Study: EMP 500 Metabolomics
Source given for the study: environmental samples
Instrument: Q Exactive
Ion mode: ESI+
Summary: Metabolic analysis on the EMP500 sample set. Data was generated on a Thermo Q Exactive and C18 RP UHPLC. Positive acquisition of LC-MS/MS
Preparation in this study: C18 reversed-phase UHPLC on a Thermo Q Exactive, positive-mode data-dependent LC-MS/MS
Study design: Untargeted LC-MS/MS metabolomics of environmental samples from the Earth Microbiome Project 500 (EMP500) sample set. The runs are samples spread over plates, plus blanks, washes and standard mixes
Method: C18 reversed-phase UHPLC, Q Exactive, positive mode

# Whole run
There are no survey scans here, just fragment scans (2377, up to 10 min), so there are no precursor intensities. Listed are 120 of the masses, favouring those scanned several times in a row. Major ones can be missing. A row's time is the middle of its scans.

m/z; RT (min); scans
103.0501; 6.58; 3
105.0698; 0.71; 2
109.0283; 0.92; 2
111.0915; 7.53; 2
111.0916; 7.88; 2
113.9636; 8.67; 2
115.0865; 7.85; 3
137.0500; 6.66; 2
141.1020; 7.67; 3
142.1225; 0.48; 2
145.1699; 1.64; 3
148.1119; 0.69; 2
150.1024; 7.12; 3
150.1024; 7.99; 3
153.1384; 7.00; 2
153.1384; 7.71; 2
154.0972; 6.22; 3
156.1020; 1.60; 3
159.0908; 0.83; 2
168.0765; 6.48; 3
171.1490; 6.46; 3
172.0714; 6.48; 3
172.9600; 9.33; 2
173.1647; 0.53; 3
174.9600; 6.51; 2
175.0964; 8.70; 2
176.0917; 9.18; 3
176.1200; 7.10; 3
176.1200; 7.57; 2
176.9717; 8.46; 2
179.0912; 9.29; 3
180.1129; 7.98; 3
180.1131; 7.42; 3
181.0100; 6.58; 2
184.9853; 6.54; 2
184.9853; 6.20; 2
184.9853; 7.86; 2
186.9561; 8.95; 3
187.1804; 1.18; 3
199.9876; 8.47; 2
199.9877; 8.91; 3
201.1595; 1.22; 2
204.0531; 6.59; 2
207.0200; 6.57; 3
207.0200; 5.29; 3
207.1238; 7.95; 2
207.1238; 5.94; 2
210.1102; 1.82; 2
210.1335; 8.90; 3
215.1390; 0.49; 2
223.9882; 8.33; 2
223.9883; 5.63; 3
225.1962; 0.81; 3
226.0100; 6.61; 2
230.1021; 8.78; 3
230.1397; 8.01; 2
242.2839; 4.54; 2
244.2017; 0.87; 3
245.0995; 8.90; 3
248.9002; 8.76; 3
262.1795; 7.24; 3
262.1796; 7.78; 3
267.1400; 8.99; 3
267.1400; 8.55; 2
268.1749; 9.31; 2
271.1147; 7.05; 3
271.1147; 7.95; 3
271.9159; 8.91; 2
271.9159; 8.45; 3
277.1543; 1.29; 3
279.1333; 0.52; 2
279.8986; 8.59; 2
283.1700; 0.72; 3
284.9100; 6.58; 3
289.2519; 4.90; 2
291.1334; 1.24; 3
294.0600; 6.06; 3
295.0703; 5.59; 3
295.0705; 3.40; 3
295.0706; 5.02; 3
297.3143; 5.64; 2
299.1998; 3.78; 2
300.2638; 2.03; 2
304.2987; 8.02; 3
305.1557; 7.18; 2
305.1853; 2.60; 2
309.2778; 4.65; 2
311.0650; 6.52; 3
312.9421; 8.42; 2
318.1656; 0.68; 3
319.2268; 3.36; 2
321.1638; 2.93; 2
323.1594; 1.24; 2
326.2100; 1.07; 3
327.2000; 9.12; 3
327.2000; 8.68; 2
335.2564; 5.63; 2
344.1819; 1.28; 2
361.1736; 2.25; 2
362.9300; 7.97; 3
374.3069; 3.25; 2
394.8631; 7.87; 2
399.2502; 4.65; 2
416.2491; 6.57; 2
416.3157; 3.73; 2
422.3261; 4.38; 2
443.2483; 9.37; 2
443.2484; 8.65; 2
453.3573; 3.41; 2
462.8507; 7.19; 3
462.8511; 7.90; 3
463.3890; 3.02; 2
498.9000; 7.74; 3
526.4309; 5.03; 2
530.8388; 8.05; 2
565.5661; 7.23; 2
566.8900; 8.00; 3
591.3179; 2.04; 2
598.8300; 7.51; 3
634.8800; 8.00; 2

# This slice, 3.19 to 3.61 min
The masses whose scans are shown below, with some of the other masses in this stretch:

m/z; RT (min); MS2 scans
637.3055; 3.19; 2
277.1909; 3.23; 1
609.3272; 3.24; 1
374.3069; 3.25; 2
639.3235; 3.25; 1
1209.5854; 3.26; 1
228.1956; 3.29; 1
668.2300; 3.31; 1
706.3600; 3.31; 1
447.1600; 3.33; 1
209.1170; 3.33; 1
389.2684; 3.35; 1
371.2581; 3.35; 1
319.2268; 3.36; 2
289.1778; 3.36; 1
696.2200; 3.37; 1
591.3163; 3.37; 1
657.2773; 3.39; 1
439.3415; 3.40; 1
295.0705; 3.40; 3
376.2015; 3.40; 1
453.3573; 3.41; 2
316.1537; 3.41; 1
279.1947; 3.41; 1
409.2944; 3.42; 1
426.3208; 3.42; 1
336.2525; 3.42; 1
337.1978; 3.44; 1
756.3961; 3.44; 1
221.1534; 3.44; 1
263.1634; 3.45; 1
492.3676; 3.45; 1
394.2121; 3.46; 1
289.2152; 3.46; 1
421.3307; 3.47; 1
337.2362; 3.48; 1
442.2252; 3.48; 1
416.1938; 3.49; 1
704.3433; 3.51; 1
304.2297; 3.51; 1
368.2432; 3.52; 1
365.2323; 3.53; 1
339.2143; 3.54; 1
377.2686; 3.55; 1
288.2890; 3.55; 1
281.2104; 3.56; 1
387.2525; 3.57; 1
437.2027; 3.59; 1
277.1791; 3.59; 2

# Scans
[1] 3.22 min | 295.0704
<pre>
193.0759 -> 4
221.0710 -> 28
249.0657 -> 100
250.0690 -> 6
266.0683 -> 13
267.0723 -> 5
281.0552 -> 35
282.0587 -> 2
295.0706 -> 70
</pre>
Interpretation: Ion formula C16H11N2O4+; adduct and structure open.
Assigned peaks:
193.0759 C13H9N2+
221.0710 C14H9N2O+ loss of C2H2O3
249.0657 C15H9N2O2+ loss of CH2O2
266.0683 C15H10N2O3+•
281.0552 C15H9N2O4+ loss of CH2
295.0706 precursor

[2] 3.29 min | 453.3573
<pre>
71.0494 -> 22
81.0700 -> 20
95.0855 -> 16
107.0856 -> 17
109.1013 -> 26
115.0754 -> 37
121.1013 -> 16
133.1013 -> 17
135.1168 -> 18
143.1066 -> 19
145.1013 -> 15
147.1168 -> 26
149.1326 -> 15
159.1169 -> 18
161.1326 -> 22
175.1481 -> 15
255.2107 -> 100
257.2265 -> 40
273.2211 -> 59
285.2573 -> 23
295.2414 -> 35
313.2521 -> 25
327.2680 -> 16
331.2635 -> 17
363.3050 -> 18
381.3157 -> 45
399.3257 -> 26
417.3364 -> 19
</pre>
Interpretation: C27H49O5+; most likely C27H48O5 as [M+H]+. No structure assigned. Likely class: Steroids and steroid derivatives.
Assigned peaks:
71.0494 C4H7O+
81.0700 C6H9+
95.0855 C7H11+
107.0856 C8H11+
109.1013 C8H13+
115.0754 C6H11O2+
121.1013 C9H13+
133.1013 C10H13+
135.1168 C10H15+
143.1066 C8H15O2+
145.1013 C11H13+
147.1168 C11H15+
149.1326 C11H17+
159.1169 C12H15+
161.1326 C12H17+
175.1481 C13H19+
363.3050 C27H39+
381.3157 C27H41O+
399.3257 C27H43O2+ loss of 3 H2O
417.3364 C27H45O3+ loss of 2 H2O

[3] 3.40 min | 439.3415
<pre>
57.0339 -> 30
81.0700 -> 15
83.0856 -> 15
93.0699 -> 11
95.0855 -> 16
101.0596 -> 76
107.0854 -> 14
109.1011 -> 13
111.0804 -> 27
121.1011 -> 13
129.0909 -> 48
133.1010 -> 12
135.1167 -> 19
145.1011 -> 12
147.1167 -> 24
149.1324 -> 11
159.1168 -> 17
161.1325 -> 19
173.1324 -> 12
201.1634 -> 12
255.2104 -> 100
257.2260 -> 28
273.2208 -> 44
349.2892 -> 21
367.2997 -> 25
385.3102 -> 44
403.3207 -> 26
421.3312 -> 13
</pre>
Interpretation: C26H47O5+; most likely C26H46O5 as [M+H]+. No structure assigned. Likely class: Steroids and steroid derivatives.
Assigned peaks:
57.0339 C3H5O+
81.0700 C6H9+
83.0856 C6H11+
93.0699 C7H9+
95.0855 C7H11+
101.0596 C5H9O2+
107.0854 C8H11+
109.1011 C8H13+
111.0804 C7H11O+
121.1011 C9H13+
129.0909 C7H13O2+
133.1010 C10H13+
135.1167 C10H15+
145.1011 C11H13+
147.1167 C11H15+
149.1324 C11H17+
159.1168 C12H15+
161.1325 C12H17+
173.1324 C13H17+
201.1634 C15H21+
349.2892 C26H37+
367.2997 C26H39O+
385.3102 C26H41O2+ loss of 3 H2O
403.3207 C26H43O3+ loss of 2 H2O
421.3312 C26H45O4+ loss of H2O

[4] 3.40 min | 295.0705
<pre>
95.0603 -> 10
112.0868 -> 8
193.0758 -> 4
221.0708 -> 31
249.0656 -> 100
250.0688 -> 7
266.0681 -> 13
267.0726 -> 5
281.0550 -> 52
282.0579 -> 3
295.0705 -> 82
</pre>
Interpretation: Ion formula C16H11N2O4+; adduct and structure open.
Assigned peaks:
193.0758 C13H9N2+
221.0708 C14H9N2O+ loss of C2H2O3
249.0656 C15H9N2O2+ loss of CH2O2
266.0681 C15H10N2O3+•
281.0550 C15H9N2O4+ loss of CH2
295.0705 precursor

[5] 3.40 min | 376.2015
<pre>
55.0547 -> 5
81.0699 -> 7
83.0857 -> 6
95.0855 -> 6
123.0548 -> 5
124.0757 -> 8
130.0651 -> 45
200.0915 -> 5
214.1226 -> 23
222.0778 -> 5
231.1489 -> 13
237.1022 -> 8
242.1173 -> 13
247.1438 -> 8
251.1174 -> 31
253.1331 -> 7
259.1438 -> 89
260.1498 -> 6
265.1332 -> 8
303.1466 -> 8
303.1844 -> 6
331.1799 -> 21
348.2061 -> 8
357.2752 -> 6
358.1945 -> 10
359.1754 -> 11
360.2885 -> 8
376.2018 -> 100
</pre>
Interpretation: C23H26N3O2+; most likely C23H25N3O2 as [M+H]+. No structure assigned. Likely class: Indoles and derivatives.
Assigned peaks:
55.0547 C4H7+
81.0699 C6H9+
83.0857 C6H11+
95.0855 C7H11+
123.0548 C6H7N2O+
124.0757 C7H10NO+
130.0651 C9H8N+
214.1226 C14H16NO+
231.1489 C14H19N2O+
237.1022 C15H13N2O+
242.1173 C15H16NO2+
247.1438 C14H19N2O2+
251.1174 C16H15N2O+
253.1331 C16H17N2O+
259.1438 C15H19N2O2+
265.1332 C17H17N2O+
303.1844 C21H23N2+ loss of C2H3NO2
331.1799 C22H23N2O+ loss of CH3NO
348.2061 C22H26N3O+ loss of CO
359.1754 C23H23N2O2+ loss of NH3
376.2018 precursor

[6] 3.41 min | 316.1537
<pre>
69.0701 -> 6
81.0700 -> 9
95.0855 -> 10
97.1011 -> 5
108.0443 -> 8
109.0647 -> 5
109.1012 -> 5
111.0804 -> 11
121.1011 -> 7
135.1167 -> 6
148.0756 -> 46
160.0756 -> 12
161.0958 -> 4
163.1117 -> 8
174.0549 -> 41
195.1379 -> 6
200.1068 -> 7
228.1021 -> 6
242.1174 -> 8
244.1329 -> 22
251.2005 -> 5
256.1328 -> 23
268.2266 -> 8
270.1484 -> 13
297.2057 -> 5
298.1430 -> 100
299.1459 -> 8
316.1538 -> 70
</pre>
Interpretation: C18H22NO4+; most likely C18H21NO4 as [M+H]+. No structure assigned.
Assigned peaks:
69.0701 C5H9+
81.0700 C6H9+
95.0855 C7H11+
97.1011 C7H13+
108.0443 C6H6NO+
109.0647 C7H9O+
109.1012 C8H13+
111.0804 C7H11O+
121.1011 C9H13+
135.1167 C10H15+
148.0756 C9H10NO+
160.0756 C10H10NO+
161.0958 C11H13O+
163.1117 C11H15O+
174.0549 C10H8NO2+
195.1379 C12H19O2+
200.1068 C13H14NO+
228.1021 C14H14NO2+ loss of C4H8O2
242.1174 C15H16NO2+ loss of C3H6O2
244.1329 C15H18NO2+ loss of C3H4O2
256.1328 C16H18NO2+ loss of C2H4O2
270.1484 C17H20NO2+ loss of CH2O2
298.1430 C18H20NO3+ loss of H2O
316.1538 precursor

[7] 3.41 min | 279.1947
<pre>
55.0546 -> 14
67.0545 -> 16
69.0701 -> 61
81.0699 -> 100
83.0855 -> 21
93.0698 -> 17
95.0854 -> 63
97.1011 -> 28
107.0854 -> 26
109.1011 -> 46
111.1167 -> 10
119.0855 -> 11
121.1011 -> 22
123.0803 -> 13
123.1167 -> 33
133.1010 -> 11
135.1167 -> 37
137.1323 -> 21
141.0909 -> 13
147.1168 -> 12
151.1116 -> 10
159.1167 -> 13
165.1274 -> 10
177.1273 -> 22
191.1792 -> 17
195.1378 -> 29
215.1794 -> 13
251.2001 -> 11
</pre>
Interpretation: Ion formula C17H27O3+; adduct and structure open.
Assigned peaks:
55.0546 C4H7+
67.0545 C5H7+
69.0701 C5H9+
81.0699 C6H9+
83.0855 C6H11+
93.0698 C7H9+
95.0854 C7H11+
97.1011 C7H13+
107.0854 C8H11+
109.1011 C8H13+
111.1167 C8H15+
119.0855 C9H11+
121.1011 C9H13+
123.0803 C8H11O+
123.1167 C9H15+
133.1010 C10H13+
135.1167 C10H15+
137.1323 C10H17+
141.0909 C8H13O2+
147.1168 C11H15+
151.1116 C10H15O+
159.1167 C12H15+
165.1274 C11H17O+
177.1273 C12H17O+
191.1792 C14H23+ loss of C3H4O3
195.1378 C12H19O2+ loss of C5H8O
215.1794 C16H23+ loss of CH2O2 + H2O
251.2001 C16H27O2+ loss of CO

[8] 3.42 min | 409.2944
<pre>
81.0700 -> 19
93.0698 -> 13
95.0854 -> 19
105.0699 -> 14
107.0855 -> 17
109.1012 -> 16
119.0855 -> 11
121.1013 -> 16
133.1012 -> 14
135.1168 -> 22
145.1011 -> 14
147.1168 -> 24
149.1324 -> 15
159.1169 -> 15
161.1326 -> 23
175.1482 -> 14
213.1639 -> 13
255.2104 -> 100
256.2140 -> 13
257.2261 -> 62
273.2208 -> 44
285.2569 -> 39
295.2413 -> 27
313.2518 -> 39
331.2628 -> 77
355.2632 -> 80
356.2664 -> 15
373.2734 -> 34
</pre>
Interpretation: Ion formula C24H41O5+; adduct and structure open. Likely class: Steroids and steroid derivatives.
Assigned peaks:
81.0700 C6H9+
93.0698 C7H9+
95.0854 C7H11+
105.0699 C8H9+
107.0855 C8H11+
109.1012 C8H13+
119.0855 C9H11+
121.1013 C9H13+
133.1012 C10H13+
135.1168 C10H15+
145.1011 C11H13+
147.1168 C11H15+
149.1324 C11H17+
159.1169 C12H15+
161.1326 C12H17+
175.1482 C13H19+
213.1639 C16H21+
257.2261 C19H29+
273.2208 C19H29O+
285.2569 C21H33+
295.2413 C22H31+
313.2518 C22H33O+
331.2628 C22H35O2+ loss of C2H6O3
355.2632 C24H35O2+ loss of 3 H2O
373.2734 C24H37O3+ loss of 2 H2O

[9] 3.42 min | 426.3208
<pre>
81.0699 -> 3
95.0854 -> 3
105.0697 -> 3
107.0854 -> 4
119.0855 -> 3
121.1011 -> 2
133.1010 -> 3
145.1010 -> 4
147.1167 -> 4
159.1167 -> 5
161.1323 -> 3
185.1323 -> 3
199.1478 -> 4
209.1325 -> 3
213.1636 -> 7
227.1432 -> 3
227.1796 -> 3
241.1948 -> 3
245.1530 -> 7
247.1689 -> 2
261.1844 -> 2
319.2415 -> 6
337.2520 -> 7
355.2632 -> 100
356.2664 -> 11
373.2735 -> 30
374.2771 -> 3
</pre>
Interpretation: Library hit: cholic acid; C24H40O5; [M+NH4]+; C12CC(O)C3(C)C(C(C)CCC(=O)O)CCC3C1C(O)CC1CC(O)CCC12C. Belongs to Lipids and lipid-like molecules / Steroids and steroid derivatives.
Assigned peaks:
81.0699 C6H9+
95.0854 C7H11+
105.0697 C8H9+
107.0854 C8H11+
119.0855 C9H11+
121.1011 C9H13+
133.1010 C10H13+
145.1010 C11H13+
147.1167 C11H15+
159.1167 C12H15+
161.1323 C12H17+
185.1323 C14H17+
199.1478 C15H19+
209.1325 C16H17+
213.1636 C16H21+
227.1432 C16H19O+
227.1796 C17H23+
337.2520 C24H33O+
355.2632 C24H35O2+
373.2735 C24H37O3+ loss of 2 H2O + NH3

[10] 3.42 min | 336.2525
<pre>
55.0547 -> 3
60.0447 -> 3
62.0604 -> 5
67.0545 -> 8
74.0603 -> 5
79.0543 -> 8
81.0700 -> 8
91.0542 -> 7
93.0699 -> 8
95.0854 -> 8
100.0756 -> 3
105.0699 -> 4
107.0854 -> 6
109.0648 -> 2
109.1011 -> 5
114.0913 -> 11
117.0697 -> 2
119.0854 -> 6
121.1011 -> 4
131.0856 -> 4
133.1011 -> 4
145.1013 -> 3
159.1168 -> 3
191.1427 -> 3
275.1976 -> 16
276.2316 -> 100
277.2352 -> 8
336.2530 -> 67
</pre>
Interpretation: Ion formula C20H34NO3+; adduct and structure open.
Assigned peaks:
62.0604 C2H8NO+
67.0545 C5H7+
74.0603 C3H8NO+
79.0543 C6H7+
81.0700 C6H9+
91.0542 C7H7+
93.0699 C7H9+
95.0854 C7H11+
105.0699 C8H9+
107.0854 C8H11+
109.1011 C8H13+
114.0913 C6H12NO+
119.0854 C9H11+
121.1011 C9H13+
131.0856 C10H11+
276.2316 C18H30NO+ loss of C2H4O2
336.2530 precursor

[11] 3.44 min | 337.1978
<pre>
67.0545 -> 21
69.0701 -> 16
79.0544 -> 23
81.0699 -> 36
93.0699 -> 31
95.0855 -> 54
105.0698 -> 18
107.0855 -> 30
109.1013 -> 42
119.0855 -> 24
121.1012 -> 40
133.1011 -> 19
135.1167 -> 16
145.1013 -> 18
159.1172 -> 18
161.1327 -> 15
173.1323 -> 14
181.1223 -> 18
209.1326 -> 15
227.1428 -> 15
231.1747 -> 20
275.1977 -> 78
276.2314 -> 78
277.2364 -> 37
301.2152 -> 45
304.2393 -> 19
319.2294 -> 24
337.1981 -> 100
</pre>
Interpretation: C17H30NaO5+; most likely C17H30O5 as [M+Na]+. No structure assigned. Another ion of the same compound would help confirm this.
Assigned peaks:
67.0545 C5H7+
69.0701 C5H9+
79.0544 C6H7+
81.0699 C6H9+
93.0699 C7H9+
95.0855 C7H11+
105.0698 C8H9+
107.0855 C8H11+
109.1013 C8H13+
119.0855 C9H11+
121.1012 C9H13+
133.1011 C10H13+
135.1167 C10H15+
145.1013 C11H13+
159.1172 C12H15+
161.1327 C12H17+
173.1323 C13H17+
181.1223 C11H17O2+
209.1326 C16H17+
227.1428 C16H19O+
231.1747 C16H23O+
275.1977 C16H28NaO2+ loss of CH2O3
337.1981 precursor

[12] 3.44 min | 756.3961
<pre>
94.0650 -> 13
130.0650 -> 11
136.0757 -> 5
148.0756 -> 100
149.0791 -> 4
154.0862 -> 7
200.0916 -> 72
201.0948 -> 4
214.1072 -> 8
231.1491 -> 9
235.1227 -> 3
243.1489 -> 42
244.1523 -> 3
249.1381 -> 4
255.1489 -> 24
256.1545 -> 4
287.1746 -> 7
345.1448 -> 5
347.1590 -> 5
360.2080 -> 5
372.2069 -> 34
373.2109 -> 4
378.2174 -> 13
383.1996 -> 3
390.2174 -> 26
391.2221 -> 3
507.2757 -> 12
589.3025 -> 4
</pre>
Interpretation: Small ions: 130.0650 C9H8N+, 94.0650 C6H8N+. No confident formula. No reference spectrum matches.

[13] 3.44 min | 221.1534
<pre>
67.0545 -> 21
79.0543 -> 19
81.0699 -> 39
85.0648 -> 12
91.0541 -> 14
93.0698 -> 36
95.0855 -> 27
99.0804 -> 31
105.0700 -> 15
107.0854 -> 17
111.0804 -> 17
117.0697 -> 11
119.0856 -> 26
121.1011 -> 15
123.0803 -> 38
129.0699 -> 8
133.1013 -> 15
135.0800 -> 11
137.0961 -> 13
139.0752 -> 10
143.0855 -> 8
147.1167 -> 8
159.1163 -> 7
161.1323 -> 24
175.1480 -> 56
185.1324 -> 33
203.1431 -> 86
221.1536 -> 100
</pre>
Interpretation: Ion formula C14H21O2+; adduct and structure open.
Assigned peaks:
67.0545 C5H7+
79.0543 C6H7+
81.0699 C6H9+
85.0648 C5H9O+
91.0541 C7H7+
93.0698 C7H9+
95.0855 C7H11+
99.0804 C6H11O+
105.0700 C8H9+
107.0854 C8H11+
111.0804 C7H11O+
117.0697 C9H9+
119.0856 C9H11+
121.1011 C9H13+
123.0803 C8H11O+ loss of C6H10O
133.1013 C10H13+ loss of C4H8O2
135.0800 C9H11O+ loss of C5H10O
137.0961 C9H13O+ loss of C5H8O
139.0752 C8H11O2+ loss of C6H10
143.0855 C11H11+
147.1167 C11H15+ loss of C3H6O2
159.1163 C12H15+ loss of C2H6O2
161.1323 C12H17+ loss of C2H4O2
175.1480 C13H19+ loss of CH2O2
185.1324 C14H17+ loss of 2 H2O
203.1431 C14H19O+ loss of H2O
221.1536 precursor

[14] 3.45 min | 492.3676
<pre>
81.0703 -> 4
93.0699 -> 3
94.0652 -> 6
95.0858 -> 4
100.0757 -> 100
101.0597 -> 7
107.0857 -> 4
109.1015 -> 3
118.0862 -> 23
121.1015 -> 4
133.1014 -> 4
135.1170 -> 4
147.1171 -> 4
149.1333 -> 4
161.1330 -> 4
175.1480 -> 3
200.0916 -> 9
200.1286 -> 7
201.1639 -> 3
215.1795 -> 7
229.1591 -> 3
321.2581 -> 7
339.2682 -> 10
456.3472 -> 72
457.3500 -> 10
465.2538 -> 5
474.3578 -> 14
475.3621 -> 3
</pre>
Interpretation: [M+H]+ of C29H49NO5; probably Val-DCA, CC(C)C(NC(=O)CCC(C)C1CCC2C3CCC4CC(O)CCC4(C)C3CC(O)C12C)C(=O)O or a near isomer. Likely class: Steroids and steroid derivatives.
Assigned peaks:
81.0703 C6H9+
94.0652 C6H8N+
100.0757 C5H10NO+
101.0597 C5H9O2+
118.0862 C5H12NO2+
121.1015 C9H13+
200.0916 C9H14NO4+
200.1286 C10H18NO3+
215.1795 C16H23+
456.3472 C29H46NO3+ loss of 2 H2O
474.3578 C29H48NO4+ loss of H2O

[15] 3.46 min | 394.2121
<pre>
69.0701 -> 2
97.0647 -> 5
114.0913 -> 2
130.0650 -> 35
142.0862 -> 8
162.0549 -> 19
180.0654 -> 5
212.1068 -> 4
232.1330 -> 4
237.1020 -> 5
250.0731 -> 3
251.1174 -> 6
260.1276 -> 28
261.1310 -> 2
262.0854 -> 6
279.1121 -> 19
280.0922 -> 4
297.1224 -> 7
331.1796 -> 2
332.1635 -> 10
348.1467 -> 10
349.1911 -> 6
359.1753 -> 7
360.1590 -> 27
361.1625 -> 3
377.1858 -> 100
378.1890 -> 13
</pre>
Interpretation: C23H28N3O3+; most likely C23H27N3O3 as [M+H]+. No structure assigned.
Assigned peaks:
97.0647 C6H9O+
130.0650 C9H8N+
142.0862 C7H12NO2+
162.0549 C9H8NO2+
180.0654 C9H10NO3+
212.1068 C14H14NO+
232.1330 C14H18NO2+
237.1020 C15H13N2O+
251.1174 C16H15N2O+
260.1276 C15H18NO3+
262.0854 C17H12NO2+
279.1121 C17H15N2O2+
297.1224 C17H17N2O3+ loss of C6H11N
332.1635 C22H22NO2+ loss of CH6N2O
348.1467 C21H20N2O3+•
349.1911 C22H25N2O2+ loss of CH3NO
359.1753 C23H23N2O2+ loss of H2O + NH3
377.1858 C23H25N2O3+ loss of NH3

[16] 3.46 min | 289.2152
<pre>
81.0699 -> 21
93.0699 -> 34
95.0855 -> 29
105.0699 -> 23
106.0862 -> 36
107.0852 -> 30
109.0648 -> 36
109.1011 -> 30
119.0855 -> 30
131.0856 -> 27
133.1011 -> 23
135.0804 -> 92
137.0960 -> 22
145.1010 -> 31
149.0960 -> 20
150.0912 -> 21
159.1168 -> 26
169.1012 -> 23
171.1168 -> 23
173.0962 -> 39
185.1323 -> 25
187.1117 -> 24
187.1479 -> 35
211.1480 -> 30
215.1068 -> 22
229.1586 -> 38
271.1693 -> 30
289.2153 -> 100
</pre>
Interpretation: Ion formula C19H29O2+; adduct and structure open.
Assigned peaks:
81.0699 C6H9+
93.0699 C7H9+
95.0855 C7H11+
105.0699 C8H9+
107.0852 C8H11+
109.0648 C7H9O+
109.1011 C8H13+
119.0855 C9H11+
131.0856 C10H11+
133.1011 C10H13+
135.0804 C9H11O+
137.0960 C9H13O+
145.1010 C11H13+
149.0960 C10H13O+
159.1168 C12H15+
171.1168 C13H15+
173.0962 C12H13O+
185.1323 C14H17+
187.1117 C13H15O+
187.1479 C14H19+
211.1480 C16H19+
229.1586 C16H21O+ loss of C3H8O
289.2153 precursor

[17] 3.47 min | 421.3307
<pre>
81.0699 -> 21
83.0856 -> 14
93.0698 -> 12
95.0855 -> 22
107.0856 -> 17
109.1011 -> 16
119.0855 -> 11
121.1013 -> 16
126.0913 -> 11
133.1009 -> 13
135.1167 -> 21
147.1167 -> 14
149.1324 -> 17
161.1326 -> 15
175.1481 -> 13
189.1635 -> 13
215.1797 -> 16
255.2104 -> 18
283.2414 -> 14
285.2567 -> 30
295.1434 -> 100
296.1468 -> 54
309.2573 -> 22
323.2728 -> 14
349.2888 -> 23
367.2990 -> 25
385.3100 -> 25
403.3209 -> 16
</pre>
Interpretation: Elutes with scan 3, and the two masses fit one molecule, C26H46O5, as [M+H]+ there and [M+H-H2O]+ here. The ion is then C26H45O4+.
Assigned peaks:
81.0699 C6H9+
83.0856 C6H11+
93.0698 C7H9+
95.0855 C7H11+
107.0856 C8H11+
109.1011 C8H13+
119.0855 C9H11+
121.1013 C9H13+
133.1009 C10H13+
135.1167 C10H15+
147.1167 C11H15+
149.1324 C11H17+
161.1326 C12H17+
175.1481 C13H19+
189.1635 C14H21+
215.1797 C16H23+
285.2567 C21H33+
309.2573 C23H33+
323.2728 C24H35+
349.2888 C26H37+
367.2990 C26H39O+ loss of 3 H2O
385.3100 C26H41O2+ loss of 2 H2O
403.3209 C26H43O3+ loss of H2O

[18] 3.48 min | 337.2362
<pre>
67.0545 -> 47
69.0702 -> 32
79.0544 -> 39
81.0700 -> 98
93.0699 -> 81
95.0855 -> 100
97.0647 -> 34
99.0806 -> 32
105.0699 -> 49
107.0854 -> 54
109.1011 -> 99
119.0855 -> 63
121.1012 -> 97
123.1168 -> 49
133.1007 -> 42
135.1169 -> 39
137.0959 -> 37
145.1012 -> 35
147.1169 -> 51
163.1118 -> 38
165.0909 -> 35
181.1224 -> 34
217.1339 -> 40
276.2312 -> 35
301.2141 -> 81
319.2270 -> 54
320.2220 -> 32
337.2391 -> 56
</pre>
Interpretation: Ion formula C20H33O4+; adduct and structure open.
Assigned peaks:
67.0545 C5H7+
69.0702 C5H9+
79.0544 C6H7+
81.0700 C6H9+
93.0699 C7H9+
95.0855 C7H11+
97.0647 C6H9O+
99.0806 C6H11O+
105.0699 C8H9+
107.0854 C8H11+
109.1011 C8H13+
119.0855 C9H11+
121.1012 C9H13+
123.1168 C9H15+
133.1007 C10H13+
135.1169 C10H15+
137.0959 C9H13O+
145.1012 C11H13+
147.1169 C11H15+
163.1118 C11H15O+
165.0909 C10H13O2+
181.1224 C11H17O2+
319.2270 C20H31O3+ loss of H2O
337.2391 precursor

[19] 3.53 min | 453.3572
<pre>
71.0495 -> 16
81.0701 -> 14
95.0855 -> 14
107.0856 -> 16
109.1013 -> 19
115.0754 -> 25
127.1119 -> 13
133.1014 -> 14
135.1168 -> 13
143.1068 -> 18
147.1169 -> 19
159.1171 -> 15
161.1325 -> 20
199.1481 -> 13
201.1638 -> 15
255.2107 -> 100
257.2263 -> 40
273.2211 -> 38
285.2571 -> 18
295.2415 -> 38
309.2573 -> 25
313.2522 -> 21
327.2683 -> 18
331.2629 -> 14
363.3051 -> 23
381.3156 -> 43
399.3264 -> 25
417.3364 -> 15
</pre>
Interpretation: C27H49O5+; most likely C27H48O5 as [M+H]+. No structure assigned. Likely class: Steroids and steroid derivatives.
Assigned peaks:
71.0495 C4H7O+
81.0701 C6H9+
95.0855 C7H11+
107.0856 C8H11+
109.1013 C8H13+
115.0754 C6H11O2+
127.1119 C8H15O+
133.1014 C10H13+
135.1168 C10H15+
143.1068 C8H15O2+
147.1169 C11H15+
159.1171 C12H15+
161.1325 C12H17+
199.1481 C15H19+
201.1638 C15H21+
363.3051 C27H39+
381.3156 C27H41O+
399.3264 C27H43O2+ loss of 3 H2O
417.3364 C27H45O3+ loss of 2 H2O

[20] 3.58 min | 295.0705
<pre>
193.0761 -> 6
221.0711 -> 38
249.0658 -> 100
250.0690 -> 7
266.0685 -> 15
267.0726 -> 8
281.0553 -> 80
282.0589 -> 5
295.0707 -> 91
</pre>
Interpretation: Ion formula C16H11N2O4+; adduct and structure open.
Assigned peaks:
193.0761 C13H9N2+
221.0711 C14H9N2O+ loss of C2H2O3
249.0658 C15H9N2O2+ loss of CH2O2
266.0685 C15H10N2O3+•
281.0553 C15H9N2O4+ loss of CH2
295.0707 precursor

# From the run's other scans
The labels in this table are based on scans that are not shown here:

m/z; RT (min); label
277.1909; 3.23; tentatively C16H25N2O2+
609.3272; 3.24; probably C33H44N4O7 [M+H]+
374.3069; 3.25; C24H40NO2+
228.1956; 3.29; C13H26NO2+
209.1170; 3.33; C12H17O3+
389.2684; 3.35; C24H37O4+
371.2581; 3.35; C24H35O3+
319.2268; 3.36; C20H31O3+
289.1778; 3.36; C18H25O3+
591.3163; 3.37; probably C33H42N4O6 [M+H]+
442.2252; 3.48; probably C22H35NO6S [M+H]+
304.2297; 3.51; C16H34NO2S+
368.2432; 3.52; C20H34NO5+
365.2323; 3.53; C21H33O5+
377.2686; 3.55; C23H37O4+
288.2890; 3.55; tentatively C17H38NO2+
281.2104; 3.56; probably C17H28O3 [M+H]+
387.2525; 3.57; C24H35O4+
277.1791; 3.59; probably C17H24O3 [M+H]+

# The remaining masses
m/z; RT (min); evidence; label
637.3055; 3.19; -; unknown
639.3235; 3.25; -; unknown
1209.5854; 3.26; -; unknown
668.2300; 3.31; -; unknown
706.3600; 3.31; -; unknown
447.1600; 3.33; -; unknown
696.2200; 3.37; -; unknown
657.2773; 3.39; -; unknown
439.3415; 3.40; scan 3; probably C26H46O5 [M+H]+
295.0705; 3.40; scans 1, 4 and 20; C16H11N2O4+
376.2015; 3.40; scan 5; probably C23H25N3O2 [M+H]+
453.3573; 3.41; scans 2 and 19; probably C27H48O5 [M+H]+
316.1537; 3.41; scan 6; probably C18H21NO4 [M+H]+
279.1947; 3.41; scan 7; C17H27O3+
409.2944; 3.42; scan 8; C24H41O5+
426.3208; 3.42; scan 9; putatively cholic acid, C24H40O5 [M+NH4]+
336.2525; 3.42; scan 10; C20H34NO3+
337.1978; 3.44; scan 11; probably C17H30O5 [M+Na]+
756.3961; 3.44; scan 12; unknown
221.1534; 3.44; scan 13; C14H21O2+
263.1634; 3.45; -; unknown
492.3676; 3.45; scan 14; likely Val-DCA or an isomer, C29H49NO5 [M+H]+
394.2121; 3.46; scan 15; probably C23H27N3O3 [M+H]+
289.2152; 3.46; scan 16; C19H29O2+
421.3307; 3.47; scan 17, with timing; probably [M+H-H2O]+ of the molecule that gives 439.3415 (C26H46O5)
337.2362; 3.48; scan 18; C20H33O4+
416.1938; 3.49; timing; probably [M+Na]+ of the molecule that gives 394.2121 (C23H27N3O3)
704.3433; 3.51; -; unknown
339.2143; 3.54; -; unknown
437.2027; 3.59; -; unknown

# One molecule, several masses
- At 3.40 min, 2 masses probably come from one molecule, C26H46O5: 439.3415 [M+H]+ and 421.3307 [M+H-H2O]+.
- At 3.46 min, 2 masses probably come from one molecule, C23H27N3O3: 394.2121 [M+H]+ and 416.1938 [M+Na]+.